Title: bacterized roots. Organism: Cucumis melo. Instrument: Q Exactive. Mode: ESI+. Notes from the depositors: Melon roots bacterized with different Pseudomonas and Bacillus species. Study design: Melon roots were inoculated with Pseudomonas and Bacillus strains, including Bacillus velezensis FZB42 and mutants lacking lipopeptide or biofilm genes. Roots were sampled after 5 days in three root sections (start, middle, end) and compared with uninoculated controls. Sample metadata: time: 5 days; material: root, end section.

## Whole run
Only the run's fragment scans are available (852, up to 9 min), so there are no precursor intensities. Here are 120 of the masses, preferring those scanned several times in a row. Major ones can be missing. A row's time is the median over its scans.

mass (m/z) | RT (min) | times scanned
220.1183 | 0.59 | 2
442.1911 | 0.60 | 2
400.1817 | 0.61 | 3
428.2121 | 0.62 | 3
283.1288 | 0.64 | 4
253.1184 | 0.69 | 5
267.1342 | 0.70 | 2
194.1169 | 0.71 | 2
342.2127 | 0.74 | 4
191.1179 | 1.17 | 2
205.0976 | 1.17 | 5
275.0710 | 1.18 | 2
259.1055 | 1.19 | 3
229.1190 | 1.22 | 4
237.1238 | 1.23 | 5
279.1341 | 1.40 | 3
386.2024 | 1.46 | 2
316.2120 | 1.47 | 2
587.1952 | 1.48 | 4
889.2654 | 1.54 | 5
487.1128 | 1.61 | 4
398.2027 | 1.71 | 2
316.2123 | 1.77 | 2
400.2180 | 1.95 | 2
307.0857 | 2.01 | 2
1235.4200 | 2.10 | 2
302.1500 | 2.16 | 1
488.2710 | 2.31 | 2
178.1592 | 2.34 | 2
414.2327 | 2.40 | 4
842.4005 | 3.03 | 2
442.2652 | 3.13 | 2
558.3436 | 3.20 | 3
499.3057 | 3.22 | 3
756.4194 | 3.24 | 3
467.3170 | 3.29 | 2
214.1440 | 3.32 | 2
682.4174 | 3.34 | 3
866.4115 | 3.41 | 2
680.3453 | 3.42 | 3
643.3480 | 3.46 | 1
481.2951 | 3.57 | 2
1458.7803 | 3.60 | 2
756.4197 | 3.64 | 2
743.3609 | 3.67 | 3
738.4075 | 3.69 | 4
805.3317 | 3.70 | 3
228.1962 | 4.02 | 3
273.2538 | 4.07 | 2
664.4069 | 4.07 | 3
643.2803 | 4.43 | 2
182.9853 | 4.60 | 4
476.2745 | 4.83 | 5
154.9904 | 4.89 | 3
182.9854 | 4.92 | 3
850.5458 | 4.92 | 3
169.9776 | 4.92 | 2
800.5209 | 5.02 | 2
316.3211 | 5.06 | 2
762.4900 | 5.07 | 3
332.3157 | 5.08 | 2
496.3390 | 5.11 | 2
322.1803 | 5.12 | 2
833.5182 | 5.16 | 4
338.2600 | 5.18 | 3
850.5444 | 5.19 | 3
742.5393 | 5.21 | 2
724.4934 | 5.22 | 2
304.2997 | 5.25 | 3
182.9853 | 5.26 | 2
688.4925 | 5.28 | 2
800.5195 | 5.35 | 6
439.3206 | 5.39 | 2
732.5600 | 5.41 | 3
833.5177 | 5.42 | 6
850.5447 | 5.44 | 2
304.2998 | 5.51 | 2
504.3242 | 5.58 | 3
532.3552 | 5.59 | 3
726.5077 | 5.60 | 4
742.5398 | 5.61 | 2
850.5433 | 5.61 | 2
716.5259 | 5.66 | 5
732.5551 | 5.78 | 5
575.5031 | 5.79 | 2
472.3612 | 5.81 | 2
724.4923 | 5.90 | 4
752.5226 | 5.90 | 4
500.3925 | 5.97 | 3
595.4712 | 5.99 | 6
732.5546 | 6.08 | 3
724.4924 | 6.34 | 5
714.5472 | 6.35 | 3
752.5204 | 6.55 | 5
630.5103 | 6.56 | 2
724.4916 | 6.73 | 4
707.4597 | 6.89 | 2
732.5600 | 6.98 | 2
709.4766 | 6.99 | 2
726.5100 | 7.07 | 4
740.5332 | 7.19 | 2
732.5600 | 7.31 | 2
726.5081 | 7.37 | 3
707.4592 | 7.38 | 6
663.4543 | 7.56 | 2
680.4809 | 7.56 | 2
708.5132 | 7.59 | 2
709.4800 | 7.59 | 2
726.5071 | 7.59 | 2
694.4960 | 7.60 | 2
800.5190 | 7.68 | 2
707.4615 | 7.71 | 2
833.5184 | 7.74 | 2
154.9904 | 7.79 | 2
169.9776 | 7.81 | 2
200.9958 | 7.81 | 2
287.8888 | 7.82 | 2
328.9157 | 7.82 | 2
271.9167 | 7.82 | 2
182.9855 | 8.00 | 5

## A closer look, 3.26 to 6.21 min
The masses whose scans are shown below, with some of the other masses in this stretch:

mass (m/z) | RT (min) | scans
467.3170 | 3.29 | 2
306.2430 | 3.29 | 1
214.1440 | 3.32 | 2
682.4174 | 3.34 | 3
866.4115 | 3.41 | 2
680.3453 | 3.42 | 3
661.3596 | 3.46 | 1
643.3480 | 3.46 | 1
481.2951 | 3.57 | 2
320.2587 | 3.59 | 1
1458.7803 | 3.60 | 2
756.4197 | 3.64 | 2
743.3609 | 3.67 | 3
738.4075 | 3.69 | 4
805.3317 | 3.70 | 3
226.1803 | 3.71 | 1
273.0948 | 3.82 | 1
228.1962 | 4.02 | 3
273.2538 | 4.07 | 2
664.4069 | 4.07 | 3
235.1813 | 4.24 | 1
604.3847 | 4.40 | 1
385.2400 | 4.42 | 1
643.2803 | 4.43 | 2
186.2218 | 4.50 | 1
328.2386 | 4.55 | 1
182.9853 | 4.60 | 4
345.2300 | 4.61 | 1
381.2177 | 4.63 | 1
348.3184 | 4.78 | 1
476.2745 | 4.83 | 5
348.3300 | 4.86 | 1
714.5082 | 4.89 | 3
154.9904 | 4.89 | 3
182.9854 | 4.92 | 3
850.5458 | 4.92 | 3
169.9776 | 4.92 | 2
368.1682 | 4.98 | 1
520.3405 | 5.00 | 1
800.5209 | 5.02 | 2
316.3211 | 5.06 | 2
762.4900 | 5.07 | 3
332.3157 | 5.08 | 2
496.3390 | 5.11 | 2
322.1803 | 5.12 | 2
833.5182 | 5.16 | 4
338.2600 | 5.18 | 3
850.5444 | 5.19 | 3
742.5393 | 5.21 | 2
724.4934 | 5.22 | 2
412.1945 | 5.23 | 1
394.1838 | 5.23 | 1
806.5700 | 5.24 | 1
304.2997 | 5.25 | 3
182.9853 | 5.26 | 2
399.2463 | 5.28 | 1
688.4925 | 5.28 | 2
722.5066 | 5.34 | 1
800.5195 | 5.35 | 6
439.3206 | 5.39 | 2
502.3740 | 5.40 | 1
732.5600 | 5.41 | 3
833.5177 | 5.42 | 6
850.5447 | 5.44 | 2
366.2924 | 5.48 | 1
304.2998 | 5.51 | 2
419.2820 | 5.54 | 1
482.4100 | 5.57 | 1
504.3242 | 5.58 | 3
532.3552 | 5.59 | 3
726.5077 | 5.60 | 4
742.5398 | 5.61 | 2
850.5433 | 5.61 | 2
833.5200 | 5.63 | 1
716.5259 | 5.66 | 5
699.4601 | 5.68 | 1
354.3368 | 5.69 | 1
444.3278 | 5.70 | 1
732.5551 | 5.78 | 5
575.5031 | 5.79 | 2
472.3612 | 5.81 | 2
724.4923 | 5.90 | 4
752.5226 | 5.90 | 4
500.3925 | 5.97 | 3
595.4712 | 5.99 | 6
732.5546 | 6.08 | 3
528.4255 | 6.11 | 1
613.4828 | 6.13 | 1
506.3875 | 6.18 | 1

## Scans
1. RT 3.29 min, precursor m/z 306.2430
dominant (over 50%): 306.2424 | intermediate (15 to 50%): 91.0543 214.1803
C19H32NO2+; most likely C19H32NO2 as [M]+. No structure assigned.
Possible structures (probability):
- C[N+](C)(CCCCCCCCCC(=O)O)Cc1ccccc1 as [M]+ (in silico) 0.16
- O=C(O)CCCCCCCCCCCNCc1ccccc1 as [M+H]+ (in silico) 0.03
- other 0.81
Fragment ions:
- 91.0543 C7H7+
- 214.1803 C12H24NO2+
- 306.2424 precursor

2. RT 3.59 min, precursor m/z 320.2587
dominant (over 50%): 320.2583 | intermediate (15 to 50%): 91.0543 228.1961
C20H34NO2+; most likely C20H34NO2 as [M]+. No structure assigned. Class: Benzene and substituted derivatives.
Possible structures for C20H34NO2 [M]+ (probability):
- C[N+](C)(CCCCCCCCCCC(=O)O)Cc1ccccc1 (in silico) 0.17
- other 0.83
Fragment ions:
- 91.0543 C7H7+
- 228.1961 C13H26NO2+
- 320.2583 precursor

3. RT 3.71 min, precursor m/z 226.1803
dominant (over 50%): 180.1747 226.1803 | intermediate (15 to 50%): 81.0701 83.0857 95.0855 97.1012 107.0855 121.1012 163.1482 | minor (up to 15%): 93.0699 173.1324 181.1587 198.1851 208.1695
Level 3: related to the [M+H-H2O]+ ion of Brassylic acid, O=C(O)CCCCCCCCCCCC(=O)O, with +HN -O (-0.9840 Da). That gives C13H24NO2+. Likely change: O replaced by NH (such as acid to amide). The link is tentative.
Fragment ions:
- 81.0701 C6H9+
- 83.0857 C6H11+
- 93.0699 C7H9+
- 95.0855 C7H11+
- 97.1012 C7H13+
- 107.0855 C8H11+
- 121.1012 C9H13+
- 163.1482 C12H19+
- 173.1324 C13H17+
- 180.1747 C12H22N+
- 181.1587 C12H21O+
- 208.1695 C13H22NO+
- 226.1803 precursor

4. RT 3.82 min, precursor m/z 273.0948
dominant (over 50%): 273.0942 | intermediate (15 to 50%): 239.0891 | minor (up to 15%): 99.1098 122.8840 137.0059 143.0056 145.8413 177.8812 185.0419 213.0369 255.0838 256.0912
Losses from the precursor: H2O to 255.0838. Ranked ion formulas (unconfirmed): C16H17O2S+ 0.51; C10H18NaO7+ 0.41. Assuming C16H17O2S+: peaks explained: 255.0838 C16H15OS+, 213.0369 C13H9OS+, 185.0419 C12H9S+. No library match.

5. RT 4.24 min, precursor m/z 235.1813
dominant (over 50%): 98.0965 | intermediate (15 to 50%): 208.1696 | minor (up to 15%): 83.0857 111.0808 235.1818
Losses from the precursor: HCN to 208.1696. Ranked ion formulas (unconfirmed): C14H23N2O+ 0.67. Top candidate: [M+H]+ of C14H22N2O. Assuming C14H23N2O+: fragments: 208.1696 C13H22NO+, 98.0965 C6H12N+, 83.0857 C6H11+. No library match.

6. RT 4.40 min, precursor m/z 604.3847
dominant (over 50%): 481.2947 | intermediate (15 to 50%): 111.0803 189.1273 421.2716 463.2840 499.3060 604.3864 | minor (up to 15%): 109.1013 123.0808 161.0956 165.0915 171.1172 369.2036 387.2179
Composition C34H54NO8+; not identified further. Much of the strong signal is not assigned to this ion.

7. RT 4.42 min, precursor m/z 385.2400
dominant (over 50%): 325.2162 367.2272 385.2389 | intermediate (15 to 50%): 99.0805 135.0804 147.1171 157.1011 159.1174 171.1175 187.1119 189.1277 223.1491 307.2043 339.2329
Ion formula probably C24H33O4+.
Fragment ions:
- 99.0805 C6H11O+
- 135.0804 C9H11O+
- 147.1171 C11H15+
- 157.1011 C12H13+
- 159.1174 C12H15+
- 171.1175 C13H15+
- 187.1119 C13H15O+
- 189.1277 C13H17O+
- 223.1491 C17H19+
- 307.2043 C22H27O+
- 325.2162 C22H29O2+
- 339.2329 C23H31O2+
- 367.2272 C24H31O3+
- 385.2389 precursor

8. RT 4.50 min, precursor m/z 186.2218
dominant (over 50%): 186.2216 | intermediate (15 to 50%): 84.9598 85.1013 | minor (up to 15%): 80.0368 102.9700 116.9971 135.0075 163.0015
Composition C12H28N+; not identified further.

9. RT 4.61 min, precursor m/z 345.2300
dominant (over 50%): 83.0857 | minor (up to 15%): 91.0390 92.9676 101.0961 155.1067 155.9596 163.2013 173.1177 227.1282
Low-mass fragments fit 155.1067 C9H15O2+, 101.0961 C6H13O+, 91.0390 C3H7O3+, 83.0857 C6H11+. No confident formula. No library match.

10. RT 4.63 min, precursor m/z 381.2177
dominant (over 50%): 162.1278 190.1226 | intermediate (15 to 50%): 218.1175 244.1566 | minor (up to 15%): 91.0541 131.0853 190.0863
C23H29N2O3+; most likely C23H28N2O3 as [M+H]+. No structure assigned.
Fragment ions:
- 91.0541 C7H7+
- 131.0853 C10H11+
- 162.1278 C11H16N+
- 190.0863 C11H12NO2+
- 190.1226 C12H16NO+
- 218.1175 C13H16NO2+
- 244.1566 C15H20N2O+•

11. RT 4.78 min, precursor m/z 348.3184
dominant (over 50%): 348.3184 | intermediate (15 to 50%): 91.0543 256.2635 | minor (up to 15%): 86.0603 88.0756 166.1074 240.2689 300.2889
Low-mass fragments fit 91.0543 C7H7+, 88.0756 C4H10NO+, 86.0603 C4H8NO+. Possible markers: 91.0543 (benzyl or tropylium). No confident formula. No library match.

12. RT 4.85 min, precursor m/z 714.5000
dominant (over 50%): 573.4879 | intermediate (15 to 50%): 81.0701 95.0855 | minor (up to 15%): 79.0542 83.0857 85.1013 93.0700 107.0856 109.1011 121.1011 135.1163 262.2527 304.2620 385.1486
Low-mass fragments fit 121.1011 C9H13+, 109.1011 C8H13+, 107.0856 C8H11+, 95.0855 C7H11+, 93.0700 C7H9+, 85.1013 C6H13+, 83.0857 C6H11+, 81.0701 C6H9+. Ranked ion formulas (unconfirmed): C39H74NO6P2+ 0.34. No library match.

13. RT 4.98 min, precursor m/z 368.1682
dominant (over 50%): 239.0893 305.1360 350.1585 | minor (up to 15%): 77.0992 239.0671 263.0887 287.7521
Losses from the precursor: H2O to 350.1585. Ranked ion formulas (unconfirmed): C16H27NNaO7+ 0.70; C22H26NO2S+ 0.26. Top candidate: [M+Na]+ of C16H27NO7. Assuming C16H27NNaO7+: fragments: 350.1585 C16H25NNaO6+, 305.1360 C15H22NaO5+, 239.0893 C10H16NaO5+. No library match.

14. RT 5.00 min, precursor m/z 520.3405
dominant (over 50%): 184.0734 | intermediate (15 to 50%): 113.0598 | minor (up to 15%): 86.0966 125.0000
Likely the lipid LPC 18:2 (C26H50NO7P, [M+H]+).
Fragment ions:
- 86.0966 C5H12N+
- 113.0598 C6H9O2+
- 125.0000 C2H6O4P+
- 184.0734 C5H15NO4P+

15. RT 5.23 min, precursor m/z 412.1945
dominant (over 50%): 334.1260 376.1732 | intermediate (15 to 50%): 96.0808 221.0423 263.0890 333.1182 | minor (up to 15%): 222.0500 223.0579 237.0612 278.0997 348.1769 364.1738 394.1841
C24H30NO3S+; most likely C24H29NO3S as [M+H]+. No structure assigned.
Fragment ions:
- 96.0808 C6H10N+
- 221.0423 C15H9S+
- 263.0890 C18H15S+
- 333.1182 C21H19NOS+•
- 334.1260 C21H20NOS+
- 364.1738 C23H26NOS+
- 376.1732 C24H26NOS+
- 394.1841 C24H28NO2S+

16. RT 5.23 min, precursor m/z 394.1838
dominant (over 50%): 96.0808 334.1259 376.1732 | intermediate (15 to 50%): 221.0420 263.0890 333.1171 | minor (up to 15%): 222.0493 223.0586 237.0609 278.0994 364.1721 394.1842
Elutes with scan 15, and together they fit one molecule, C24H29NO3S, as [M+H]+ there and [M+H-H2O]+ here. The ion is then C24H28NO2S+.
Fragment ions:
- 96.0808 C6H10N+
- 221.0420 C15H9S+
- 263.0890 C18H15S+
- 333.1171 C21H19NOS+•
- 334.1259 C21H20NOS+
- 376.1732 C24H26NOS+
- 394.1842 precursor

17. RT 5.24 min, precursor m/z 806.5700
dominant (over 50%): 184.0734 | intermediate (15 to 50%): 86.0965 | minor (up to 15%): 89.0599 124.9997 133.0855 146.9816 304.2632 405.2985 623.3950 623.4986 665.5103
C46H81NO8P+; most likely C46H80NO8P as [M+H]+. No structure assigned. Class: Glycerophospholipids.
Fragment ions:
- 86.0965 C5H12N+
- 124.9997 C2H6O4P+
- 184.0734 C5H15NO4P+
- 304.2632 C20H34NO+
- 623.4986 C34H72O7P+

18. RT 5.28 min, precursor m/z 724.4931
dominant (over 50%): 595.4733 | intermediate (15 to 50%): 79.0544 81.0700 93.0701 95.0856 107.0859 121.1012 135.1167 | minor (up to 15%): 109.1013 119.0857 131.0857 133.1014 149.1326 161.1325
Likely CCC=CCC=CCC=CCCCCCCCC(=O)OCC(COP(=O)(O)OC)OC(=O)CCCCCCCC=CCC=CCC=CCC or a close isomer (C40H67O8P, [M+NH4]+).
Fragment ions:
- 79.0544 C6H7+
- 81.0700 C6H9+
- 93.0701 C7H9+
- 95.0856 C7H11+
- 107.0859 C8H11+
- 109.1013 C8H13+
- 119.0857 C9H11+
- 121.1012 C9H13+
- 131.0857 C10H11+
- 133.1014 C10H13+
- 135.1167 C10H15+
- 149.1326 C11H17+
- 161.1325 C12H17+
- 595.4733 C39H63O4+

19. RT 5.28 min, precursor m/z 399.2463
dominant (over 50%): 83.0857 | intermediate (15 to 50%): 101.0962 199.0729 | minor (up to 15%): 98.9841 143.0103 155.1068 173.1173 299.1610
Low-mass fragments fit 173.1173 C9H17O3+, 155.1068 C9H15O2+, 101.0962 C6H13O+, 83.0857 C6H11+. No confident formula. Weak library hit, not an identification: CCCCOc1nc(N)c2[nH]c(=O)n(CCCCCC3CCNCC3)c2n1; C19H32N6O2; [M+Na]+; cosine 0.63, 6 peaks.

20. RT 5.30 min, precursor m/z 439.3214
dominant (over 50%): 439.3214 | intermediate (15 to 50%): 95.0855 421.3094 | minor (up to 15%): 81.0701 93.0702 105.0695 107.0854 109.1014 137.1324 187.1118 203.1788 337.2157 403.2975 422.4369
Ion formula probably C29H43O3+.
Fragment ions:
- 81.0701 C6H9+
- 93.0702 C7H9+
- 95.0855 C7H11+
- 105.0695 C8H9+
- 107.0854 C8H11+
- 109.1014 C8H13+
- 137.1324 C10H17+
- 187.1118 C13H15O+
- 203.1788 C15H23+
- 337.2157 C23H29O2+
- 421.3094 C29H41O2+
- 439.3214 precursor

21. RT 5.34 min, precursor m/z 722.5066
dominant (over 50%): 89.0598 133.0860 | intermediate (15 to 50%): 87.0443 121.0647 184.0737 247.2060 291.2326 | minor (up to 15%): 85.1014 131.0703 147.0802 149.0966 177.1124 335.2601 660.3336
Low-mass fragments fit 149.0966 C10H13O+, 133.0860 C6H13O3+, 131.0703 C6H11O3+, 89.0598 C4H9O2+, 87.0443 C4H7O2+, 85.1014 C6H13+. Possible markers: 133.0860 (polyethylene glycol unit), 89.0598 (polyethylene glycol unit). No confident formula. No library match.

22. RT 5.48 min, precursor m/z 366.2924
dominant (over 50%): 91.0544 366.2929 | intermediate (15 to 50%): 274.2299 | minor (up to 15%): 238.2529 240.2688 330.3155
C23H41ClN+; most likely C23H41ClN as [M]+. No structure assigned. Class: Benzene and substituted derivatives.
Possible structures for C23H41ClN [M]+ (probability):
- CCCCCCCCCCCCCC(Cl)[N+](C)(C)Cc1ccccc1 (in silico) 0.11
- CCCCCCCCCCCCC(Cl)C[N+](C)(C)Cc1ccccc1 (in silico) 0.04
- other 0.85
Fragment ions:
- 91.0544 C7H7+
- 238.2529 C16H32N+
- 240.2688 C16H34N+
- 274.2299 C16H33ClN+
- 330.3155 C23H40N+
- 366.2929 precursor

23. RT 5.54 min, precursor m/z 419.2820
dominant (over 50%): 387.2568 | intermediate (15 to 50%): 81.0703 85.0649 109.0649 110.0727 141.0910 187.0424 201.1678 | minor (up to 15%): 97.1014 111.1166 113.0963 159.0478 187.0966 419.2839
Losses from the precursor: CH4O to 387.2568. Low-mass fragments fit 141.0910 C8H13O2+, 109.0649 C7H9O+, 85.0649 C5H9O+, 81.0703 C6H9+. Ranked ion formulas (unconfirmed): C22H43O5S+ 0.22. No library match.

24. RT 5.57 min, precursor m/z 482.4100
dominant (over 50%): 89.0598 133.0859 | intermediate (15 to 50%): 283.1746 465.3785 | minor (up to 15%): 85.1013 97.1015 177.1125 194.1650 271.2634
Low-mass fragments fit 133.0859 C6H13O3+, 89.0598 C4H9O2+, 85.1013 C6H13+. Possible markers: 133.0859 (polyethylene glycol unit), 89.0598 (polyethylene glycol unit). No confident formula. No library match.

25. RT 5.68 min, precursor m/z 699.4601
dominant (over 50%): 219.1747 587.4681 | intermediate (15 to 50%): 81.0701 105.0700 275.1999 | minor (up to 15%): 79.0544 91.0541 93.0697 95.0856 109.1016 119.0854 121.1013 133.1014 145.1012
Low-mass fragments fit 145.1012 C11H13+, 133.1014 C10H13+, 121.1013 C9H13+, 119.0854 C9H11+, 109.1016 C8H13+, 105.0700 C8H9+, 95.0856 C7H11+, 93.0697 C7H9+, 91.0541 C7H7+, 81.0701 C6H9+, 79.0544 C6H7+. Ranked ion formulas (unconfirmed): C38H68O9P+ 0.48. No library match.

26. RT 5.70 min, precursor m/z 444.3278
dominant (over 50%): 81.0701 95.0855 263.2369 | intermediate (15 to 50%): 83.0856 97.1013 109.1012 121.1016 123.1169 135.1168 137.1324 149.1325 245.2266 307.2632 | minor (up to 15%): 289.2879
Low-mass fragments fit 149.1325 C11H17+, 137.1324 C10H17+, 135.1168 C10H15+, 123.1169 C9H15+, 121.1016 C9H13+, 109.1012 C8H13+, 97.1013 C7H13+, 95.0855 C7H11+, 83.0856 C6H11+, 81.0701 C6H9+. Ranked ion formulas (unconfirmed): C31H42NO+ 0.34. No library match.

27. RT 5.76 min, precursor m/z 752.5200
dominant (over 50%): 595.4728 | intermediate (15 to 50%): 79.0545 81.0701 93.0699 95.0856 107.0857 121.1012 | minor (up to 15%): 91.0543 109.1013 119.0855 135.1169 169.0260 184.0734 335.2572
Tentatively CCC=CCC=CCC=CCC=CCCCCC(=O)OC(COC(=O)CCCCCCCC=CCC=CCCCCCC)COP(=O)(O)OCC or a related isomer (C42H71O8P, [M+NH4]+).
Fragment ions:
- 79.0545 C6H7+
- 81.0701 C6H9+
- 91.0543 C7H7+
- 93.0699 C7H9+
- 95.0856 C7H11+
- 107.0857 C8H11+
- 109.1013 C8H13+
- 119.0855 C9H11+
- 121.1012 C9H13+
- 135.1169 C10H15+
- 169.0260 C4H10O5P+
- 184.0734 C5H15NO4P+
- 335.2572 C21H35O3+

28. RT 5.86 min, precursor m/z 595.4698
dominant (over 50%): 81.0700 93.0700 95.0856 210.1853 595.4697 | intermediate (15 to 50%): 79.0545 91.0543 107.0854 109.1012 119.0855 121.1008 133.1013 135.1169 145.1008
Composition C39H63O4+; not identified further. Class: Glycerolipids.
Fragment ions:
- 79.0545 C6H7+
- 81.0700 C6H9+
- 91.0543 C7H7+
- 93.0700 C7H9+
- 95.0856 C7H11+
- 107.0854 C8H11+
- 109.1012 C8H13+
- 119.0855 C9H11+
- 121.1008 C9H13+
- 133.1013 C10H13+
- 135.1169 C10H15+
- 145.1008 C11H13+
- 595.4697 precursor

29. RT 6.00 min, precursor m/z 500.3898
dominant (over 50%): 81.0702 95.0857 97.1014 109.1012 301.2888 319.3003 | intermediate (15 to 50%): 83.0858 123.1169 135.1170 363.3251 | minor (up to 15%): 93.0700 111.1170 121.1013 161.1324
Ranked ion formulas (unconfirmed): C35H50NO+ 0.82. Assuming C35H50NO+: assigned product ions: 319.3003 C22H39O+, 301.2888 C22H37+, 161.1324 C12H17+, 135.1170 C10H15+, 123.1169 C9H15+, 121.1013 C9H13+, 111.1170 C8H15+, 109.1012 C8H13+, 97.1014 C7H13+, 95.0857 C7H11+, 93.0700 C7H9+, 83.0858 C6H11+, 81.0702 C6H9+. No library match.

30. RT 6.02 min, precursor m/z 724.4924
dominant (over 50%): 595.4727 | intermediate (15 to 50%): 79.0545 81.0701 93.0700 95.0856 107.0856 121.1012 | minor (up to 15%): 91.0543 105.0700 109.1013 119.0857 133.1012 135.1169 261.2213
Ion formula probably C40H71NO8P+.
Fragment ions:
- 79.0545 C6H7+
- 81.0701 C6H9+
- 91.0543 C7H7+
- 93.0700 C7H9+
- 95.0856 C7H11+
- 105.0700 C8H9+
- 107.0856 C8H11+
- 109.1013 C8H13+
- 119.0857 C9H11+
- 121.1012 C9H13+
- 133.1012 C10H13+
- 135.1169 C10H15+
- 261.2213 C18H29O+

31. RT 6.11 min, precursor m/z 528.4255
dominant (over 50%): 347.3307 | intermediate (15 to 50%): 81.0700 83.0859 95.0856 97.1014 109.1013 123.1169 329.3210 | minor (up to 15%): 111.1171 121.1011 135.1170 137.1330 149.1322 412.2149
Ion formula probably C30H58NO6+.
Fragment ions:
- 81.0700 C6H9+
- 83.0859 C6H11+
- 95.0856 C7H11+
- 97.1014 C7H13+
- 109.1013 C8H13+
- 121.1011 C9H13+
- 123.1169 C9H15+
- 135.1170 C10H15+
- 149.1322 C11H17+
- 347.3307 C24H43O+

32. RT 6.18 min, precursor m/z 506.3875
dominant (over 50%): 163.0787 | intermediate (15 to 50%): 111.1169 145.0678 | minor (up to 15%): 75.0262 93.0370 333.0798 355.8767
Ranked ion formulas (unconfirmed): C27H56NO5S+ 0.54. Assuming C27H56NO5S+: assigned product ions: 163.0787 C7H15O2S+, 145.0678 C7H13OS+, 111.1169 C8H15+. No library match.

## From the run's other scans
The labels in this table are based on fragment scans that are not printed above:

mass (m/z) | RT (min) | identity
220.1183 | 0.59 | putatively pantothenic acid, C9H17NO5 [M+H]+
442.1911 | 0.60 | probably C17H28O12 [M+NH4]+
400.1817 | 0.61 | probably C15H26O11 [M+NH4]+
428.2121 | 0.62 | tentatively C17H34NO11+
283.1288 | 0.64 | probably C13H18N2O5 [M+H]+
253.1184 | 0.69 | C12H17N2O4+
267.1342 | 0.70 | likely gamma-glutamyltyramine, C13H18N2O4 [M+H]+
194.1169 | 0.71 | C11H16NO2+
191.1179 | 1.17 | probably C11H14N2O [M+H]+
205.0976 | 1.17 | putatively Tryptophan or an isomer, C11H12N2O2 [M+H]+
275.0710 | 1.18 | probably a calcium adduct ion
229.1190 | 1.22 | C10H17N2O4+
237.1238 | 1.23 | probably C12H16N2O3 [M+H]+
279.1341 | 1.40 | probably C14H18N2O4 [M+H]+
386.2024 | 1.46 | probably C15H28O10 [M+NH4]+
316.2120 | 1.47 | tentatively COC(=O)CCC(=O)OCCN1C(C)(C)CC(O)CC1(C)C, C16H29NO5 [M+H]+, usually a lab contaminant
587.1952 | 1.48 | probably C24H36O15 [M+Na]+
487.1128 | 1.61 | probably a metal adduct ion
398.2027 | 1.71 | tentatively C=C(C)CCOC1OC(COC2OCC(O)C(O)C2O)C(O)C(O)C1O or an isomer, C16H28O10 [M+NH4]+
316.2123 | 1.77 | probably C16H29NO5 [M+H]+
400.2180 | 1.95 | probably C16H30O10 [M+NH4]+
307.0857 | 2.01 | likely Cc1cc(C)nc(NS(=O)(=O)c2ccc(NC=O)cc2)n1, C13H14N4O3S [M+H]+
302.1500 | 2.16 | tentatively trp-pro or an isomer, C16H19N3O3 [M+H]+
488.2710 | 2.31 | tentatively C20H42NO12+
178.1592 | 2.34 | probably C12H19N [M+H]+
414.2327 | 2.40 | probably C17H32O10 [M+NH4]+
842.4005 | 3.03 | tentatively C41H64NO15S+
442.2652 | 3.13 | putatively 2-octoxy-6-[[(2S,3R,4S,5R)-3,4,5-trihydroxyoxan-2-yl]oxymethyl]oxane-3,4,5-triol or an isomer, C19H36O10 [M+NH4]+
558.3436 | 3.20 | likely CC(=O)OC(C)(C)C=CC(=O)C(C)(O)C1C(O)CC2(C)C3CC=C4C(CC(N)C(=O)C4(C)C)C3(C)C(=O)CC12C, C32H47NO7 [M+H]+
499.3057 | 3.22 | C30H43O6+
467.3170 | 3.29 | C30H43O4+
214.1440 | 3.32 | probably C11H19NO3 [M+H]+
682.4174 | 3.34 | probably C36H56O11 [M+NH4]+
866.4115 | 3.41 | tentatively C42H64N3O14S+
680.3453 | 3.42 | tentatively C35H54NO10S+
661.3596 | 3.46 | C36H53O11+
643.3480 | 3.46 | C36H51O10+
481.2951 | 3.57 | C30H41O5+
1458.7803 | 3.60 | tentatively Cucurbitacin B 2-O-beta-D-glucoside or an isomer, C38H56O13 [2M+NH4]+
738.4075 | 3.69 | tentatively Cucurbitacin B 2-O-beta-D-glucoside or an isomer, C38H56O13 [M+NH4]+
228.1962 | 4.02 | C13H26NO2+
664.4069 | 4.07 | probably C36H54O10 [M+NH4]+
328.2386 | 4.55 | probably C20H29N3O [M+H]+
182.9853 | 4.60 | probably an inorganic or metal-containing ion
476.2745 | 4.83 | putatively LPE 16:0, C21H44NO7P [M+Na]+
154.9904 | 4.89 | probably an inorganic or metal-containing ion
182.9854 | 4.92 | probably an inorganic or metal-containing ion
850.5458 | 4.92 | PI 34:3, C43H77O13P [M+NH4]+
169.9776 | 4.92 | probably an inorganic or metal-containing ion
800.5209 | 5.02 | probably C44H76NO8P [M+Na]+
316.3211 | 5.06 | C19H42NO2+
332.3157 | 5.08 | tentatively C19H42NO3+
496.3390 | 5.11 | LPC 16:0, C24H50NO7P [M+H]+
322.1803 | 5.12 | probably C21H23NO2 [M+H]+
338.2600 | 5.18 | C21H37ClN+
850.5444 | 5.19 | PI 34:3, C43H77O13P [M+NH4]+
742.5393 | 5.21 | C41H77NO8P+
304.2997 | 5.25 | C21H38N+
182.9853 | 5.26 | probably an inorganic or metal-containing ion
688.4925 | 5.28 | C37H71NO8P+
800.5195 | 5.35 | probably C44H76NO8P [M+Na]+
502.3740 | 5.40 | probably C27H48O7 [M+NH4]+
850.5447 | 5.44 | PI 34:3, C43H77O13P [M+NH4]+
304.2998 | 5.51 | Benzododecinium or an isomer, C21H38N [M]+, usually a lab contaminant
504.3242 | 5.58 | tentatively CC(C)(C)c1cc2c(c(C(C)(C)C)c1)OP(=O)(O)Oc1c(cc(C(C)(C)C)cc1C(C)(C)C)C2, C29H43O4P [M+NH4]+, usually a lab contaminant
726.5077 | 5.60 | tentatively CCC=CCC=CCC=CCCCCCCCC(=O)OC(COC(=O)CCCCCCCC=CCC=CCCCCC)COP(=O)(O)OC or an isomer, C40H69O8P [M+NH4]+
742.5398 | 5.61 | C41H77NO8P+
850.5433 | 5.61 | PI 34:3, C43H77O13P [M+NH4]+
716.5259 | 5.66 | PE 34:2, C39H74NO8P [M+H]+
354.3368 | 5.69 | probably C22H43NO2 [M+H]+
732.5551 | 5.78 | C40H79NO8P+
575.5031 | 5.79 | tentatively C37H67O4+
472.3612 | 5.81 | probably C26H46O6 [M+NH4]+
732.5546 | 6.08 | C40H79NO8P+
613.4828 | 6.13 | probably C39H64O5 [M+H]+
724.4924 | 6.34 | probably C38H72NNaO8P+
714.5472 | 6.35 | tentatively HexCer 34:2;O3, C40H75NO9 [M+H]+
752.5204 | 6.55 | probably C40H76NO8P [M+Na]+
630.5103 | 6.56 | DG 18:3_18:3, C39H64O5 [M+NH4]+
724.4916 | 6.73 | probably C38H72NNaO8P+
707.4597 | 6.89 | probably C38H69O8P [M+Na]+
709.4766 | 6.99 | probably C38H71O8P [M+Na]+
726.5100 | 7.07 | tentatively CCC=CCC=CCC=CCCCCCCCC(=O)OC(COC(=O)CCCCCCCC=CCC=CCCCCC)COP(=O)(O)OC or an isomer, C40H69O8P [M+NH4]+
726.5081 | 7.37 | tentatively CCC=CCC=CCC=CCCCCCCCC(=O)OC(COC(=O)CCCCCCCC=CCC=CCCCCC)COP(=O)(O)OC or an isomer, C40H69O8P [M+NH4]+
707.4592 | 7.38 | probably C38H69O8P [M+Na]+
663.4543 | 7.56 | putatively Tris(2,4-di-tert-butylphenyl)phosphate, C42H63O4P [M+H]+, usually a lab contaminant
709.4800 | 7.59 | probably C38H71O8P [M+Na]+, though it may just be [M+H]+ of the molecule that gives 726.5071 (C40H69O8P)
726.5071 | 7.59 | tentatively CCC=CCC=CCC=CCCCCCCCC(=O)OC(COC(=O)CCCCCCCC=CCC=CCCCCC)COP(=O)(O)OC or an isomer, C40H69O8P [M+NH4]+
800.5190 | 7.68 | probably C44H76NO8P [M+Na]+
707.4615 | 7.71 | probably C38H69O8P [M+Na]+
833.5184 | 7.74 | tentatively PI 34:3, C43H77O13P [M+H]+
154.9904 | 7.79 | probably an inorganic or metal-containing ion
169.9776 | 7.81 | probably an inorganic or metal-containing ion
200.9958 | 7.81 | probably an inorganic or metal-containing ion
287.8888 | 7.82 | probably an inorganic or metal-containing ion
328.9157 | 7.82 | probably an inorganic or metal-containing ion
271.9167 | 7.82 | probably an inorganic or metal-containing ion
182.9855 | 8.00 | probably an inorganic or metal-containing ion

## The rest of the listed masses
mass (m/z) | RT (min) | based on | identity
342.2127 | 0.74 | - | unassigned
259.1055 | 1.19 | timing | probably [M+Na]+ of the molecule that gives 237.1238 (C12H16N2O3)
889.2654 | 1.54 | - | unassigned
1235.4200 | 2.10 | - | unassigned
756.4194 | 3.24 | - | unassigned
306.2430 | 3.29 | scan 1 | probably C19H32NO2 [M]+
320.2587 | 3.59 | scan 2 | probably C20H34NO2 [M]+
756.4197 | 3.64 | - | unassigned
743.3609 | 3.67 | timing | probably [M+Na]+ of the molecule that gives 738.4075 (tentatively Cucurbitacin B 2-O-beta-D-glucoside or an isomer)
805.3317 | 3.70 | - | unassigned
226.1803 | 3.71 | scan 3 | C13H24NO2+
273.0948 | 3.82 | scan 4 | unassigned
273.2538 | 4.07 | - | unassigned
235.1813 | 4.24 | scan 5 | unassigned
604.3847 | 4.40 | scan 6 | probably C34H54NO8+ (the spectrum may be mixed)
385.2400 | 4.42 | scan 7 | tentatively C24H33O4+
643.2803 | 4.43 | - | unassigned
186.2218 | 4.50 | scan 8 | probably C12H28N+
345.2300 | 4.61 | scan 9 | unassigned
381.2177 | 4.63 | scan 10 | probably C23H28N2O3 [M+H]+
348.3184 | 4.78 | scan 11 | unassigned
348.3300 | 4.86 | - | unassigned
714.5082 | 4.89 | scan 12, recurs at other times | unassigned (perhaps background, or a peak's tail)
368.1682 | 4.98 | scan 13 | unassigned
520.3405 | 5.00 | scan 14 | likely LPC 18:2, C26H50NO7P [M+H]+
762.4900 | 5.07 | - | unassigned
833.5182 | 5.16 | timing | probably [M+H]+ of the molecule that gives 850.5444 (PI 34:3)
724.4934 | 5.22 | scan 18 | likely CCC=CCC=CCC=CCCCCCCCC(=O)OCC(COP(=O)(O)OC)OC(=O)CCCCCCCC=CCC=CCC=CCC or an isomer, C40H67O8P [M+NH4]+
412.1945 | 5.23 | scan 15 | probably C24H29NO3S [M+H]+
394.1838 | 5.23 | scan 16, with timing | probably [M+H-H2O]+ of the molecule that gives 412.1945 (C24H29NO3S)
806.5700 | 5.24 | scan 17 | probably C46H80NO8P [M+H]+
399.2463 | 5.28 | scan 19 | unassigned
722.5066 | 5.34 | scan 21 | unassigned
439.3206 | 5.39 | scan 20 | tentatively C29H43O3+
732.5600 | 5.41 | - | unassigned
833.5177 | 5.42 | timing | probably [M+H]+ of the molecule that gives 850.5447 (PI 34:3)
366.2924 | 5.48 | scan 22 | probably C23H41ClN [M]+
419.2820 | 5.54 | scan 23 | unassigned
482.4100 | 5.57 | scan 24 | unassigned
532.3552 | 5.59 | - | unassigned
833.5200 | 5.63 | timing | probably [M+H]+ of the molecule that gives 850.5433 (PI 34:3)
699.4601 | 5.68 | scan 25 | unassigned
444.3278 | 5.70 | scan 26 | unassigned
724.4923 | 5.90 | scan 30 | tentatively C40H71NO8P+
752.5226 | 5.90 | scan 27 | tentatively CCC=CCC=CCC=CCC=CCCCCC(=O)OC(COC(=O)CCCCCCCC=CCC=CCCCCCC)COP(=O)(O)OCC or an isomer, C42H71O8P [M+NH4]+
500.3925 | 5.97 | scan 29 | unassigned
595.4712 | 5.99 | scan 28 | C39H63O4+
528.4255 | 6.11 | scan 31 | tentatively C30H58NO6+
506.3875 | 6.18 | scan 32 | unassigned
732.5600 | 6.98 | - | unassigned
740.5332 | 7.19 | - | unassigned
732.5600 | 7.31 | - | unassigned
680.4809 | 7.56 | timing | probably [M+NH4]+ of the molecule that gives 663.4543 (putatively Tris(2,4-di-tert-butylphenyl)phosphate), usually a lab contaminant
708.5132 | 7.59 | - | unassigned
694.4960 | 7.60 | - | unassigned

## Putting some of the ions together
- At 1.23 min, 2 masses probably come from one molecule, C12H16N2O3: 237.1238 [M+H]+ and 259.1055 [M+Na]+.
- At 3.69 min, 2 masses probably come from one molecule, tentatively Cucurbitacin B 2-O-beta-D-glucoside or an isomer (C38H56O13): 738.4075 [M+NH4]+ and 743.3609 [M+Na]+.
- At 5.19 min, 2 masses probably come from one molecule, PI 34:3 (C43H77O13P): 850.5444 [M+NH4]+ and 833.5182 [M+H]+.
- At 5.23 min, 2 masses probably come from one molecule, C24H29NO3S: 412.1945 [M+H]+ and 394.1838 [M+H-H2O]+.
- At 5.44 min, 2 masses probably come from one molecule, PI 34:3 (C43H77O13P): 850.5447 [M+NH4]+ and 833.5177 [M+H]+.
- At 5.61 min, 2 masses probably come from one molecule, PI 34:3 (C43H77O13P): 850.5433 [M+NH4]+ and 833.5200 [M+H]+.
- At 7.56 min, 2 masses probably come from one molecule, putatively Tris(2,4-di-tert-butylphenyl)phosphate (C42H63O4P), usually a lab contaminant: 663.4543 [M+H]+ and 680.4809 [M+NH4]+.